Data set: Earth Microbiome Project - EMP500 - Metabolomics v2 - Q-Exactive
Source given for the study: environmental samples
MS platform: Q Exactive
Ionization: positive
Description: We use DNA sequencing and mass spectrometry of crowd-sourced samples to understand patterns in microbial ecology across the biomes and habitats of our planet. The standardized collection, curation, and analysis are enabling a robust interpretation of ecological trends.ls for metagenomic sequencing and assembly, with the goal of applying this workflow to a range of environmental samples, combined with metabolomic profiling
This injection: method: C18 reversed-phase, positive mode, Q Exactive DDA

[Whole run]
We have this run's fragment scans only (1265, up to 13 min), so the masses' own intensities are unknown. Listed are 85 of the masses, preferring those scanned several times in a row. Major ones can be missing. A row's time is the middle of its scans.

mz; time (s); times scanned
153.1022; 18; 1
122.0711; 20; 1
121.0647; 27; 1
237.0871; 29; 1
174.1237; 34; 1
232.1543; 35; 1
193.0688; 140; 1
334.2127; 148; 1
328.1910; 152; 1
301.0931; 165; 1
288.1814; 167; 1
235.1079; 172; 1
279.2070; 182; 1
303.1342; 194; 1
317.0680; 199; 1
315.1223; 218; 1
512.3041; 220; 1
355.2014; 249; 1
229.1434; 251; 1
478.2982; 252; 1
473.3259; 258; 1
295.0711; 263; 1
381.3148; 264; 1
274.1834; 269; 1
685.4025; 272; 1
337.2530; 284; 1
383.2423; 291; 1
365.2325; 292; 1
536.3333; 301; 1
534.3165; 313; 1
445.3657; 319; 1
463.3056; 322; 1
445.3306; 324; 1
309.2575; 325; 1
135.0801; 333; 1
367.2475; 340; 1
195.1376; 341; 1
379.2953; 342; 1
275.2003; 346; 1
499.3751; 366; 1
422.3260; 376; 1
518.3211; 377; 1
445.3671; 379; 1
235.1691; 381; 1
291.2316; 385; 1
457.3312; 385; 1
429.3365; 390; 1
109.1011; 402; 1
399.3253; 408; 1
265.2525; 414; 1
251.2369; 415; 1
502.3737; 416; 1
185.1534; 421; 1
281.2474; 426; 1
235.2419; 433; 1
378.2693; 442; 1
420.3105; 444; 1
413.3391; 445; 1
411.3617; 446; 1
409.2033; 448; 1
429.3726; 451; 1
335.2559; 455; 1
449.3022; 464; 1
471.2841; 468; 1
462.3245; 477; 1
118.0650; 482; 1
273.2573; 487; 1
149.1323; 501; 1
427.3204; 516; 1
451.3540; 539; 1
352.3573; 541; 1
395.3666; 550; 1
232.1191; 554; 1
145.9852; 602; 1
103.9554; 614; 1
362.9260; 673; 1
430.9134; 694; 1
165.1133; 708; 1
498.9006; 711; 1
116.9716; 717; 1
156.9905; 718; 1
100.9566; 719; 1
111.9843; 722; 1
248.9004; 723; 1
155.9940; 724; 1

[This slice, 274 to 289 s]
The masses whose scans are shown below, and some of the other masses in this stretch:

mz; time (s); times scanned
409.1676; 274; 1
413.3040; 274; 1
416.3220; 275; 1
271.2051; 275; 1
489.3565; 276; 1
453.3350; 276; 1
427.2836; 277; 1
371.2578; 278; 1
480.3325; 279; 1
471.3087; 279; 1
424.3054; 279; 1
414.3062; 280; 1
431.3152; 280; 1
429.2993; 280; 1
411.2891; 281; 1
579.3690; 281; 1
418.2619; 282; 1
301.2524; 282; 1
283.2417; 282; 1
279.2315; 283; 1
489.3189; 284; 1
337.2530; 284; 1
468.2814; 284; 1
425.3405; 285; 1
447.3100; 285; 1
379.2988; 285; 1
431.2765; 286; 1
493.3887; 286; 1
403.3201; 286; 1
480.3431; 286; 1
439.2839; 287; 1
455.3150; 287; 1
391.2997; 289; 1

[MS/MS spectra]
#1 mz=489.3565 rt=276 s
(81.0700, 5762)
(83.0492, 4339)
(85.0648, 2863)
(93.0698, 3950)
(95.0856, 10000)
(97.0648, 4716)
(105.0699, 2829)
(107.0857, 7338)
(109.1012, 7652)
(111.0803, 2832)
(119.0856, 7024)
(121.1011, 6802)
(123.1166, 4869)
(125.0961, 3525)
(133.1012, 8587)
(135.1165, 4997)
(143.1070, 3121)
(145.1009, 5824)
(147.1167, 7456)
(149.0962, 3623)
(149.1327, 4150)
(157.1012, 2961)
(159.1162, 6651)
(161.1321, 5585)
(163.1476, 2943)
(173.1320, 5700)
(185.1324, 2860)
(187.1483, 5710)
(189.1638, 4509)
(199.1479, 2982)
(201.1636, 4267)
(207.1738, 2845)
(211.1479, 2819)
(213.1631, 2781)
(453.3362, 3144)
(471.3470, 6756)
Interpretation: Composition C30H49O5+; not identified further.
Peaks: 471.3470 C30H47O4+ (H2O lost) | 453.3362 C30H45O3+ (2 H2O lost) | 213.1631 C16H21+ | 211.1479 C16H19+ | 207.1738 C14H23O+ | 201.1636 C15H21+ | 199.1479 C15H19+ | 189.1638 C14H21+ | 187.1483 C14H19+ | 185.1324 C14H17+ | 173.1320 C13H17+ | 163.1476 C12H19+ | 161.1321 C12H17+ | 159.1162 C12H15+ | 157.1012 C12H13+ | 149.1327 C11H17+ | 149.0962 C10H13O+ | 147.1167 C11H15+ | 145.1009 C11H13+ | 143.1070 C8H15O2+ | 133.1012 C10H13+ | 125.0961 C8H13O+ | 123.1166 C9H15+ | 119.0856 C9H11+ | 111.0803 C7H11O+ | 109.1012 C8H13+ | 107.0857 C8H11+ | 105.0699 C8H9+ | 97.0648 C6H9O+ | 95.0856 C7H11+ | 93.0698 C7H9+ | 85.0648 C5H9O+ | 83.0492 C5H7O+ | 81.0700 C6H9+

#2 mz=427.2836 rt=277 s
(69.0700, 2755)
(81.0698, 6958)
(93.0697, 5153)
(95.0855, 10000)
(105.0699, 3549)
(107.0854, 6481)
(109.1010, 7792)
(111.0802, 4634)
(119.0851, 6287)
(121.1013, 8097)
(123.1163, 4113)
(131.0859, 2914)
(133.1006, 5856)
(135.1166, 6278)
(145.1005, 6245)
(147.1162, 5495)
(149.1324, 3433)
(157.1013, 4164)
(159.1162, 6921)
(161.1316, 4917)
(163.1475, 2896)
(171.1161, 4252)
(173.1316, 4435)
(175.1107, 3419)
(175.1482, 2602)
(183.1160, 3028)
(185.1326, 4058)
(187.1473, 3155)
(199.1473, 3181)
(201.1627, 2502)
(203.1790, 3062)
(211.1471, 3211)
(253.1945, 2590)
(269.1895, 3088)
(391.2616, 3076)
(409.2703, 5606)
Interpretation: Ion formula probably C27H39O4+.
Peaks: 391.2616 C27H35O2+ (2 H2O lost) | 269.1895 C19H25O+ | 253.1945 C19H25+ | 211.1471 C16H19+ | 203.1790 C15H23+ | 201.1627 C15H21+ | 199.1473 C15H19+ | 187.1473 C14H19+ | 185.1326 C14H17+ | 183.1160 C14H15+ | 175.1482 C13H19+ | 175.1107 C12H15O+ | 173.1316 C13H17+ | 171.1161 C13H15+ | 163.1475 C12H19+ | 161.1316 C12H17+ | 159.1162 C12H15+ | 157.1013 C12H13+ | 149.1324 C11H17+ | 147.1162 C11H15+ | 145.1005 C11H13+ | 133.1006 C10H13+ | 131.0859 C10H11+ | 123.1163 C9H15+ | 119.0851 C9H11+ | 111.0802 C7H11O+ | 109.1010 C8H13+ | 107.0854 C8H11+ | 105.0699 C8H9+ | 95.0855 C7H11+ | 93.0697 C7H9+ | 81.0698 C6H9+ | 69.0700 C5H9+

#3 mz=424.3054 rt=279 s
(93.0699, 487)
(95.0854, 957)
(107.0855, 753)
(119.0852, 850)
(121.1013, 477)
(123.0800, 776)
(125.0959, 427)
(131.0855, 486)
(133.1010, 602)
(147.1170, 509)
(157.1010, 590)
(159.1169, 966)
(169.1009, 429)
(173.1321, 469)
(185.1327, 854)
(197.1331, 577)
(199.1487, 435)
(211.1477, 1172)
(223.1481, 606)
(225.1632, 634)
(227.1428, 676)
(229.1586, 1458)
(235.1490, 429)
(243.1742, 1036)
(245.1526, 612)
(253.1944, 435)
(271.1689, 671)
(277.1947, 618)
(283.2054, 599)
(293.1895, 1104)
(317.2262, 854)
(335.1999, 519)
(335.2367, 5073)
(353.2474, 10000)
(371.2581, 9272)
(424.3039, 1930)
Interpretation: Composition C24H42NO5+; not identified further.
Peaks: 424.3039 C24H42NO5+ precursor | 371.2581 C24H35O3+ (2 H2O + NH3 lost) | 353.2474 C24H33O2+ | 335.2367 C24H31O+ | 293.1895 C21H25O+ | 277.1947 C21H25+ | 229.1586 C16H21O+ | 227.1428 C16H19O+ | 225.1632 C17H21+ | 223.1481 C17H19+ | 211.1477 C16H19+ | 199.1487 C15H19+ | 197.1331 C15H17+ | 185.1327 C14H17+ | 173.1321 C13H17+ | 169.1009 C13H13+ | 159.1169 C12H15+ | 157.1010 C12H13+ | 147.1170 C11H15+ | 133.1010 C10H13+ | 131.0855 C10H11+ | 125.0959 C8H13O+ | 123.0800 C8H11O+ | 119.0852 C9H11+ | 107.0855 C8H11+ | 95.0854 C7H11+ | 93.0699 C7H9+

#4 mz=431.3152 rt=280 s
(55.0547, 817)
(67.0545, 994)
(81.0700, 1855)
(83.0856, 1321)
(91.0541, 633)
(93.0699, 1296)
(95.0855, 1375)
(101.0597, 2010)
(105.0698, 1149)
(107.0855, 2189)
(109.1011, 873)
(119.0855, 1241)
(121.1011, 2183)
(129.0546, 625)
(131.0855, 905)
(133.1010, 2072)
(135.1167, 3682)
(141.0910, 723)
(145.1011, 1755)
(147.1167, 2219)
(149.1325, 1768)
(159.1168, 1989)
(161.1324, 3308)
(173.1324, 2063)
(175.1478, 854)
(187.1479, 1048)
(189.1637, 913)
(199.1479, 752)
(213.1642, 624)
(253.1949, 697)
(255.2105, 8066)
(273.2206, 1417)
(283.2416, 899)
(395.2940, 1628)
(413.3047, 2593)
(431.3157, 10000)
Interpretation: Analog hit: Tigogenin | CC1CCC2(OC1)OC1CC3C4CCC5CC(O)CCC5(C)C4CCC3(C)C1C2C | [M+H-H2O]+ | delta +31.9898 | +O2. That gives C27H43O4+. Reads as two more oxygens. The formula is firmer than the structure.
Peaks: 431.3157 C27H43O4+ precursor | 413.3047 C27H41O3+ (H2O lost) | 255.2105 C19H27+ | 199.1479 C15H19+ | 189.1637 C14H21+ | 187.1479 C14H19+ | 175.1478 C13H19+ | 173.1324 C13H17+ | 161.1324 C12H17+ | 159.1168 C12H15+ | 149.1325 C11H17+ | 147.1167 C11H15+ | 145.1011 C11H13+ | 141.0910 C8H13O2+ | 133.1010 C10H13+ | 131.0855 C10H11+ | 129.0546 C6H9O3+ | 119.0855 C9H11+ | 109.1011 C8H13+ | 107.0855 C8H11+ | 105.0698 C8H9+ | 101.0597 C5H9O2+ | 95.0855 C7H11+ | 93.0699 C7H9+ | 91.0541 C7H7+ | 83.0856 C6H11+ | 81.0700 C6H9+ | 67.0545 C5H7+ | 55.0547 C4H7+

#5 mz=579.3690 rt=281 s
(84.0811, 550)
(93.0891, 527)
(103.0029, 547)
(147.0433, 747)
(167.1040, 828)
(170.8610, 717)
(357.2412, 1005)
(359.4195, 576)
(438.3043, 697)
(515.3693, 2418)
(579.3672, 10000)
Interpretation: Ion formula probably C28H48N7O6+. What was isolated is the M+1 isotope of that ion.

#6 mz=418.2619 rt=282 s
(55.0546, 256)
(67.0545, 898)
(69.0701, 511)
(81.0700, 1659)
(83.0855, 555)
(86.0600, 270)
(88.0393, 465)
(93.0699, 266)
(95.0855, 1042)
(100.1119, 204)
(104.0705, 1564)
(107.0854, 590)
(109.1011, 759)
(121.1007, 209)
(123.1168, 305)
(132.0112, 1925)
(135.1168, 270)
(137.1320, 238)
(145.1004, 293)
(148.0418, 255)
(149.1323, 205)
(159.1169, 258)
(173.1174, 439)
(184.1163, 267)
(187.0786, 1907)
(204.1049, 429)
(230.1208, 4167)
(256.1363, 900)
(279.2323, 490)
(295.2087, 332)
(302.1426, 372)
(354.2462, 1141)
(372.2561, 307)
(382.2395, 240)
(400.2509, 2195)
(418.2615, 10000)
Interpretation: Ion formula probably C21H40NO5S+.
Peaks: 418.2615 C21H40NO5S+ precursor | 400.2509 C21H38NO4S+ (H2O lost) | 372.2561 C20H38NO3S+ (CH2O2 lost) | 354.2462 C20H36NO2S+ (CH2O2 + H2O lost) | 302.1426 C14H24NO4S+ | 295.2087 C18H31OS+ | 279.2323 C18H31O2+ | 256.1363 C13H22NO2S+ | 230.1208 C11H20NO2S+ | 204.1049 C9H18NO2S+ | 187.0786 C9H15O2S+ | 173.1174 C9H17O3+ | 159.1169 C12H15+ | 149.1323 C11H17+ | 148.0418 C5H10NO2S+ | 145.1004 C11H13+ | 137.1320 C10H17+ | 132.0112 C4H6NO2S+ | 123.1168 C9H15+ | 109.1011 C8H13+ | 107.0854 C8H11+ | 104.0705 C4H10NO2+ | 100.1119 C6H14N+ | 95.0855 C7H11+ | 93.0699 C7H9+ | 88.0393 C3H6NO2+ | 86.0600 C4H8NO+ | 83.0855 C6H11+ | 81.0700 C6H9+ | 69.0701 C5H9+ | 67.0545 C5H7+ | 55.0546 C4H7+

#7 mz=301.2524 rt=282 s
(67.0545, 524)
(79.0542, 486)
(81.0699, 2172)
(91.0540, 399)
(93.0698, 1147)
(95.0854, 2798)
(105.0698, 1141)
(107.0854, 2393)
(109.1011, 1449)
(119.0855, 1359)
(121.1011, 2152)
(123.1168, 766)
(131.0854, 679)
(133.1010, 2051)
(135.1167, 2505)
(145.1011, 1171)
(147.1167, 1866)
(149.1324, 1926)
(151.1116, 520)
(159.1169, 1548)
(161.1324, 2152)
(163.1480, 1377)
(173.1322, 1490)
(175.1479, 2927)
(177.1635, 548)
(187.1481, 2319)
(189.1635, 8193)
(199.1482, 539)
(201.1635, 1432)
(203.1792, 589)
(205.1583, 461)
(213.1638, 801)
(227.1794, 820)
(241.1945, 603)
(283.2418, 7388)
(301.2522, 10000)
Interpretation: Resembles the [M+H-H2O]+ spectrum of Androsterone (CC12CCC3C(CCC4CC(O)CCC43C)C1CCC2=O, m/z 273.2213); the precursor differs by +C2H4. Ion formula C21H33O+.
Peaks: 301.2522 C21H33O+ precursor | 283.2418 C21H31+ (H2O lost) | 241.1945 C18H25+ (C3H8O lost) | 227.1794 C17H23+ (C4H10O lost) | 213.1638 C16H21+ (C5H12O lost) | 205.1583 C14H21O+ (C7H12 lost) | 203.1792 C15H23+ (C6H10O lost) | 201.1635 C15H21+ | 199.1482 C15H19+ | 189.1635 C14H21+ | 187.1481 C14H19+ | 177.1635 C13H21+ | 175.1479 C13H19+ | 173.1322 C13H17+ | 163.1480 C12H19+ | 161.1324 C12H17+ | 159.1169 C12H15+ | 151.1116 C10H15O+ | 149.1324 C11H17+ | 147.1167 C11H15+ | 145.1011 C11H13+ | 133.1010 C10H13+ | 131.0854 C10H11+ | 123.1168 C9H15+ | 119.0855 C9H11+ | 109.1011 C8H13+ | 107.0854 C8H11+ | 105.0698 C8H9+ | 95.0854 C7H11+ | 93.0698 C7H9+ | 91.0540 C7H7+ | 81.0699 C6H9+ | 79.0542 C6H7+ | 67.0545 C5H7+

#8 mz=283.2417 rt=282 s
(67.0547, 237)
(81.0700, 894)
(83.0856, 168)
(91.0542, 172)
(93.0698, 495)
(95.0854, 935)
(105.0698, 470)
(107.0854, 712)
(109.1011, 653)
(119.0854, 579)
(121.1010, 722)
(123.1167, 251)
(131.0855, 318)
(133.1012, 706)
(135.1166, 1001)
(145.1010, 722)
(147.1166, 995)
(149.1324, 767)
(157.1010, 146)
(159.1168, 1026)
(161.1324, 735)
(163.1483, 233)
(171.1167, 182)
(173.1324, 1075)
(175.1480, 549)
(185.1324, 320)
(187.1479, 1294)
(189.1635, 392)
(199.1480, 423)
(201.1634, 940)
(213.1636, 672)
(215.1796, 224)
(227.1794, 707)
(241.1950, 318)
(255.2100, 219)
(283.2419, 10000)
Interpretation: Composition C21H31+; not identified further.
Peaks: 283.2419 C21H31+ precursor | 255.2100 C19H27+ (C2H4 lost) | 241.1950 C18H25+ (C3H6 lost) | 227.1794 C17H23+ (C4H8 lost) | 215.1796 C16H23+ (C5H8 lost) | 213.1636 C16H21+ (C5H10 lost) | 201.1634 C15H21+ (C6H10 lost) | 199.1480 C15H19+ (C6H12 lost) | 189.1635 C14H21+ (C7H10 lost) | 187.1479 C14H19+ (C7H12 lost) | 185.1324 C14H17+ (C7H14 lost) | 175.1480 C13H19+ | 173.1324 C13H17+ | 171.1167 C13H15+ | 163.1483 C12H19+ | 161.1324 C12H17+ | 159.1168 C12H15+ | 157.1010 C12H13+ | 149.1324 C11H17+ | 147.1166 C11H15+ | 145.1010 C11H13+ | 133.1012 C10H13+ | 131.0855 C10H11+ | 123.1167 C9H15+ | 119.0854 C9H11+ | 109.1011 C8H13+ | 107.0854 C8H11+ | 105.0698 C8H9+ | 95.0854 C7H11+ | 93.0698 C7H9+ | 91.0542 C7H7+ | 83.0856 C6H11+ | 81.0700 C6H9+ | 67.0547 C5H7+

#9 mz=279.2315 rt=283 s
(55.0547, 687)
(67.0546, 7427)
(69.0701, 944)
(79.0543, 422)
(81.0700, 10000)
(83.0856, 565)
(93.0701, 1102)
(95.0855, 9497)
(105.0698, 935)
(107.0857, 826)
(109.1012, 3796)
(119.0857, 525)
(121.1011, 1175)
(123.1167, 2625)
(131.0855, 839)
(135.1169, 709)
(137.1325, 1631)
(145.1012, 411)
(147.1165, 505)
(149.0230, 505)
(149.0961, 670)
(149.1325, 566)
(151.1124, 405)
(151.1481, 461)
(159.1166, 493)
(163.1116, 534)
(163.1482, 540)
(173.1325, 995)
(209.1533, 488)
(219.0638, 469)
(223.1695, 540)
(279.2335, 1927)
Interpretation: Composition C18H31O2+; not identified further. Class: Fatty Acyls.
Peaks: 279.2335 C18H31O2+ precursor | 223.1695 C14H23O2+ (C4H8 lost) | 209.1533 C13H21O2+ (C5H10 lost) | 163.1482 C12H19+ | 163.1116 C11H15O+ | 151.1481 C11H19+ | 151.1124 C10H15O+ | 149.1325 C11H17+ | 149.0961 C10H13O+ | 147.1165 C11H15+ | 145.1012 C11H13+ | 137.1325 C10H17+ | 131.0855 C10H11+ | 123.1167 C9H15+ | 119.0857 C9H11+ | 109.1012 C8H13+ | 107.0857 C8H11+ | 105.0698 C8H9+ | 95.0855 C7H11+ | 93.0701 C7H9+ | 83.0856 C6H11+ | 81.0700 C6H9+ | 79.0543 C6H7+ | 69.0701 C5H9+ | 67.0546 C5H7+ | 55.0547 C4H7+

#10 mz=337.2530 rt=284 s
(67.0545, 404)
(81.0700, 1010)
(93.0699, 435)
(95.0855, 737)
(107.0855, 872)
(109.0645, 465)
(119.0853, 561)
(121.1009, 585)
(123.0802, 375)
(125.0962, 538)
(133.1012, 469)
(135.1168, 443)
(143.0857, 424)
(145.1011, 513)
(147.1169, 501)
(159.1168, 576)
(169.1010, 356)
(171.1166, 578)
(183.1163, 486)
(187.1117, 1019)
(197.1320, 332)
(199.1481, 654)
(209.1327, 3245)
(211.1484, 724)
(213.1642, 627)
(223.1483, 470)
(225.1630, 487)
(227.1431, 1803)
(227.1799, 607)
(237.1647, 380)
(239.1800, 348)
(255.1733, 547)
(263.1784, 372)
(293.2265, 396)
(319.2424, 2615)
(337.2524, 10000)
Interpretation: Composition C24H33O+; not identified further.
Peaks: 337.2524 C24H33O+ precursor | 319.2424 C24H31+ (H2O lost) | 293.2265 C22H29+ (C2H4O lost) | 263.1784 C20H23+ (C4H10O lost) | 255.1733 C18H23O+ (C6H10 lost) | 239.1800 C18H23+ (C6H10O lost) | 227.1799 C17H23+ | 227.1431 C16H19O+ | 225.1630 C17H21+ | 223.1483 C17H19+ | 213.1642 C16H21+ | 211.1484 C16H19+ | 209.1327 C16H17+ | 199.1481 C15H19+ | 197.1320 C15H17+ | 187.1117 C13H15O+ | 183.1163 C14H15+ | 171.1166 C13H15+ | 169.1010 C13H13+ | 159.1168 C12H15+ | 147.1169 C11H15+ | 145.1011 C11H13+ | 143.0857 C11H11+ | 133.1012 C10H13+ | 125.0962 C8H13O+ | 123.0802 C8H11O+ | 119.0853 C9H11+ | 109.0645 C7H9O+ | 107.0855 C8H11+ | 95.0855 C7H11+ | 93.0699 C7H9+ | 81.0700 C6H9+ | 67.0545 C5H7+

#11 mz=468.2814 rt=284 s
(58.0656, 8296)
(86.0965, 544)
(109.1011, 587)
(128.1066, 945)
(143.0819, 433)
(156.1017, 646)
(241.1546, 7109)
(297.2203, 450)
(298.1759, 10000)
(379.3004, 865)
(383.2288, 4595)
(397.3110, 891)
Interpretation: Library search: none. No confident formula. Low-mass fragments fit 156.1017 C8H14NO2+, 128.1066 C7H14NO+, 109.1011 C8H13+, 86.0965 C5H12N+, 58.0656 C3H8N+.

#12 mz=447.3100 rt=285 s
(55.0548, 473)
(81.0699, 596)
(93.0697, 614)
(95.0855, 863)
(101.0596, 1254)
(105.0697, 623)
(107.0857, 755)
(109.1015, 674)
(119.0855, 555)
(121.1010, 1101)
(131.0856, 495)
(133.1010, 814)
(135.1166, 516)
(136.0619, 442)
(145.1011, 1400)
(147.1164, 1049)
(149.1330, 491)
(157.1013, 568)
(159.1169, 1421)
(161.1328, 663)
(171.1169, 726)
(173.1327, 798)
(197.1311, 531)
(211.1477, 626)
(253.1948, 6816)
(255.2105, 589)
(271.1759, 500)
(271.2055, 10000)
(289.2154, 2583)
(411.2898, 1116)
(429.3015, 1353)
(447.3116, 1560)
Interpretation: Composition C27H43O5+; not identified further. Class: Steroids and steroid derivatives.
Peaks: 447.3116 C27H43O5+ precursor | 411.2898 C27H39O3+ (2 H2O lost) | 289.2154 C19H29O2+ | 271.2055 C19H27O+ | 255.2105 C19H27+ | 253.1948 C19H25+ | 211.1477 C16H19+ | 173.1327 C13H17+ | 171.1169 C13H15+ | 161.1328 C12H17+ | 159.1169 C12H15+ | 157.1013 C12H13+ | 149.1330 C11H17+ | 147.1164 C11H15+ | 145.1011 C11H13+ | 133.1010 C10H13+ | 131.0856 C10H11+ | 119.0855 C9H11+ | 109.1015 C8H13+ | 107.0857 C8H11+ | 105.0697 C8H9+ | 101.0596 C5H9O2+ | 95.0855 C7H11+ | 93.0697 C7H9+ | 81.0699 C6H9+ | 55.0548 C4H7+

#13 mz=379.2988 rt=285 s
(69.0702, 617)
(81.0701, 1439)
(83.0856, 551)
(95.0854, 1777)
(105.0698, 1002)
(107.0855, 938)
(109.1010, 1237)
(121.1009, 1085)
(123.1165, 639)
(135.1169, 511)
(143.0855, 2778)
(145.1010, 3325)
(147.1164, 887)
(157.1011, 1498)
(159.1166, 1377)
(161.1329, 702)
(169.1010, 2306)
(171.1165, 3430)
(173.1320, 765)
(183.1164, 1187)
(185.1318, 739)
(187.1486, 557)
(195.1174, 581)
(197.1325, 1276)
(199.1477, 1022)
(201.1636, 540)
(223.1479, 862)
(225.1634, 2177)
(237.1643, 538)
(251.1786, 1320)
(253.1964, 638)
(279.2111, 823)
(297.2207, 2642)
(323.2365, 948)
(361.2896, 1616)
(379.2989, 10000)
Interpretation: Composition C27H39O+; not identified further. Class: Steroids and steroid derivatives.
Peaks: 379.2989 C27H39O+ precursor | 361.2896 C27H37+ (H2O lost) | 323.2365 C23H31O+ (C4H8 lost) | 297.2207 C21H29O+ (C6H10 lost) | 279.2111 C21H27+ | 251.1786 C19H23+ | 237.1643 C18H21+ | 225.1634 C17H21+ | 223.1479 C17H19+ | 201.1636 C15H21+ | 199.1477 C15H19+ | 197.1325 C15H17+ | 195.1174 C15H15+ | 187.1486 C14H19+ | 185.1318 C14H17+ | 183.1164 C14H15+ | 173.1320 C13H17+ | 171.1165 C13H15+ | 169.1010 C13H13+ | 161.1329 C12H17+ | 159.1166 C12H15+ | 157.1011 C12H13+ | 147.1164 C11H15+ | 145.1010 C11H13+ | 143.0855 C11H11+ | 123.1165 C9H15+ | 109.1010 C8H13+ | 107.0855 C8H11+ | 105.0698 C8H9+ | 95.0854 C7H11+ | 83.0856 C6H11+ | 81.0701 C6H9+ | 69.0702 C5H9+

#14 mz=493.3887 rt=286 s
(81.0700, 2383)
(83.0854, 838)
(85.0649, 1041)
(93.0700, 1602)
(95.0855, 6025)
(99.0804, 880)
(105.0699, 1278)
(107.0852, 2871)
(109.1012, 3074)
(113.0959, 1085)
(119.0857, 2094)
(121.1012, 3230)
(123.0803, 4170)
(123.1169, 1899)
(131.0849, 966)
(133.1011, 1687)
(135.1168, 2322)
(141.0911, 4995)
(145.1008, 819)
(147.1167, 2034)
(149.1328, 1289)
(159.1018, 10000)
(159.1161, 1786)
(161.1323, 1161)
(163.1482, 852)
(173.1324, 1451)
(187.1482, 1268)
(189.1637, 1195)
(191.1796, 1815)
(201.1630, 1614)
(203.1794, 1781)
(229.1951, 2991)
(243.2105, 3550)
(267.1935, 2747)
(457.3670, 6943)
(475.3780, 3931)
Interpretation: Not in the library, but it fragments like Panaxadiol (CC1(C)CCCC(C)(C2CCC3(C)C2C(O)CC2C4(C)CCC(O)C(C)(C)C4CCC23C)O1) offset by +31.9898 = +O2. So [M+H]+ of C30H52O5. The scaffold is a hypothesis.
Peaks: 475.3780 C30H51O4+ (H2O lost) | 457.3670 C30H49O3+ (2 H2O lost) | 203.1794 C15H23+ | 201.1630 C15H21+ | 191.1796 C14H23+ | 189.1637 C14H21+ | 187.1482 C14H19+ | 173.1324 C13H17+ | 163.1482 C12H19+ | 161.1323 C12H17+ | 159.1161 C12H15+ | 159.1018 C8H15O3+ | 149.1328 C11H17+ | 147.1167 C11H15+ | 145.1008 C11H13+ | 141.0911 C8H13O2+ | 133.1011 C10H13+ | 131.0849 C10H11+ | 123.1169 C9H15+ | 119.0857 C9H11+ | 109.1012 C8H13+ | 107.0852 C8H11+ | 105.0699 C8H9+ | 99.0804 C6H11O+ | 95.0855 C7H11+ | 93.0700 C7H9+ | 83.0854 C6H11+ | 81.0700 C6H9+

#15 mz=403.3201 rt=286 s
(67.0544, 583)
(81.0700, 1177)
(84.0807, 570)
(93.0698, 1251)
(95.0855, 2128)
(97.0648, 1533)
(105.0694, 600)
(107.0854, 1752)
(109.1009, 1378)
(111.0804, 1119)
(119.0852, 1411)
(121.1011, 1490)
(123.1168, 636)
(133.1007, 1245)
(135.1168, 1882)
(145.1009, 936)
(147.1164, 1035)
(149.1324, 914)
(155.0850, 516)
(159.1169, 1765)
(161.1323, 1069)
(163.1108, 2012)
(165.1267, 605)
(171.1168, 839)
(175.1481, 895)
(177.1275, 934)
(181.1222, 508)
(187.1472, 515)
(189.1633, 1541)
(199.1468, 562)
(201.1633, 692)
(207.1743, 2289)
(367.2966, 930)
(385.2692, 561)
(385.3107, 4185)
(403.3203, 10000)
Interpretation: Level 4: C26H43O3+.
Peaks: 403.3203 C26H43O3+ precursor | 385.3107 C26H41O2+ (H2O lost) | 207.1743 C14H23O+ | 201.1633 C15H21+ | 189.1633 C14H21+ | 187.1472 C14H19+ | 181.1222 C11H17O2+ | 177.1275 C12H17O+ | 175.1481 C13H19+ | 171.1168 C13H15+ | 165.1267 C11H17O+ | 163.1108 C11H15O+ | 161.1323 C12H17+ | 159.1169 C12H15+ | 155.0850 C12H11+ | 149.1324 C11H17+ | 147.1164 C11H15+ | 145.1009 C11H13+ | 133.1007 C10H13+ | 123.1168 C9H15+ | 119.0852 C9H11+ | 111.0804 C7H11O+ | 109.1009 C8H13+ | 107.0854 C8H11+ | 105.0694 C8H9+ | 97.0648 C6H9O+ | 95.0855 C7H11+ | 93.0698 C7H9+ | 81.0700 C6H9+ | 67.0544 C5H7+

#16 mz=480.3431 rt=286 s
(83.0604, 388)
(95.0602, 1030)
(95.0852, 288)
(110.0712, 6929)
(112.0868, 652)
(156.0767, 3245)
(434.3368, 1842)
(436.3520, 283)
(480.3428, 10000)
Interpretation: Likely formula C26H45N3O5 ([M+H]+, ion C26H46N3O5+). Class: Carboxylic acids and derivatives.
Structure candidates for C26H45N3O5 [M+H]+, most likely first: O=C(O)CCCCCCCCCCCCCCCCCCC(=O)NC(Cc1cnc[nH]1)C(=O)O (in silico), p=0.23 | not listed, p=0.77
Peaks: 480.3428 C26H46N3O5+ precursor | 436.3520 C25H46N3O3+ (CO2 lost) | 434.3368 C25H44N3O3+ (CH2O2 lost) | 156.0767 C6H10N3O2+ | 112.0868 C5H10N3+ | 110.0712 C5H8N3+ | 95.0852 C7H11+ | 95.0602 C5H7N2+ | 83.0604 C4H7N2+

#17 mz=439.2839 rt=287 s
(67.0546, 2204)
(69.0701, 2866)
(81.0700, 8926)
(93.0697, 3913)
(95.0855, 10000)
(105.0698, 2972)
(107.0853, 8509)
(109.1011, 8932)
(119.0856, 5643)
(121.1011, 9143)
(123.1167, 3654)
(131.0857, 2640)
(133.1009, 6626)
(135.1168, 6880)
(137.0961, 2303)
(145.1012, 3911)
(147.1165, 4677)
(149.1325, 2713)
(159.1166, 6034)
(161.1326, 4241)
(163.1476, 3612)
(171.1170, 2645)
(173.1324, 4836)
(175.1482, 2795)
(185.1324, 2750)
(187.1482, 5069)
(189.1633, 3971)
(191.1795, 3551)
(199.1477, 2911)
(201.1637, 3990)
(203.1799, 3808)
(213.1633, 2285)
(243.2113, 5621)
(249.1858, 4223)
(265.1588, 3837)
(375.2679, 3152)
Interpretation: Composition C28H39O4+; not identified further.
Peaks: 375.2679 C27H35O+ (CH2O2 + H2O lost) | 265.1588 C19H21O+ | 243.2113 C18H27+ | 213.1633 C16H21+ | 203.1799 C15H23+ | 201.1637 C15H21+ | 199.1477 C15H19+ | 191.1795 C14H23+ | 189.1633 C14H21+ | 187.1482 C14H19+ | 185.1324 C14H17+ | 175.1482 C13H19+ | 173.1324 C13H17+ | 171.1170 C13H15+ | 163.1476 C12H19+ | 161.1326 C12H17+ | 159.1166 C12H15+ | 149.1325 C11H17+ | 147.1165 C11H15+ | 145.1012 C11H13+ | 137.0961 C9H13O+ | 133.1009 C10H13+ | 131.0857 C10H11+ | 123.1167 C9H15+ | 119.0856 C9H11+ | 109.1011 C8H13+ | 107.0853 C8H11+ | 105.0698 C8H9+ | 95.0855 C7H11+ | 93.0697 C7H9+ | 81.0700 C6H9+ | 69.0701 C5H9+ | 67.0546 C5H7+

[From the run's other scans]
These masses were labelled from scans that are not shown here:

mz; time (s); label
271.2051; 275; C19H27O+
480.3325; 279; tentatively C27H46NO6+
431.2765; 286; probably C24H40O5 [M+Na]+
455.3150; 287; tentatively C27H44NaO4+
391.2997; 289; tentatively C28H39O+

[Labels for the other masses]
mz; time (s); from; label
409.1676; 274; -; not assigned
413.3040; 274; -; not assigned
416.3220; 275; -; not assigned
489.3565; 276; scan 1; C30H49O5+
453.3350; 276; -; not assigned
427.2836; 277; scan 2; tentatively C27H39O4+
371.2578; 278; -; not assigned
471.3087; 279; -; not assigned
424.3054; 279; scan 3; C24H42NO5+
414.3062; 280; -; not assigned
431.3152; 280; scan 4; C27H43O4+
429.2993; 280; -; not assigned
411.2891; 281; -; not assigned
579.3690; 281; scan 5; perhaps an isotope peak of C28H48N7O6+
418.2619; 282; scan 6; tentatively C21H40NO5S+
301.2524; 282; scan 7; C21H33O+
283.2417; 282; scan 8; C21H31+
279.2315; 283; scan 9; C18H31O2+
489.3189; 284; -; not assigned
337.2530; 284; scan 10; C24H33O+
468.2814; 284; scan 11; not assigned
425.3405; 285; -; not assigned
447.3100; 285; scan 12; C27H43O5+
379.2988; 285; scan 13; C27H39O+
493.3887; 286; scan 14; probably C30H52O5 [M+H]+
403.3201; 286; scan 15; C26H43O3+
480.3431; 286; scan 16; probably C26H45N3O5 [M+H]+
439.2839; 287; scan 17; C28H39O4+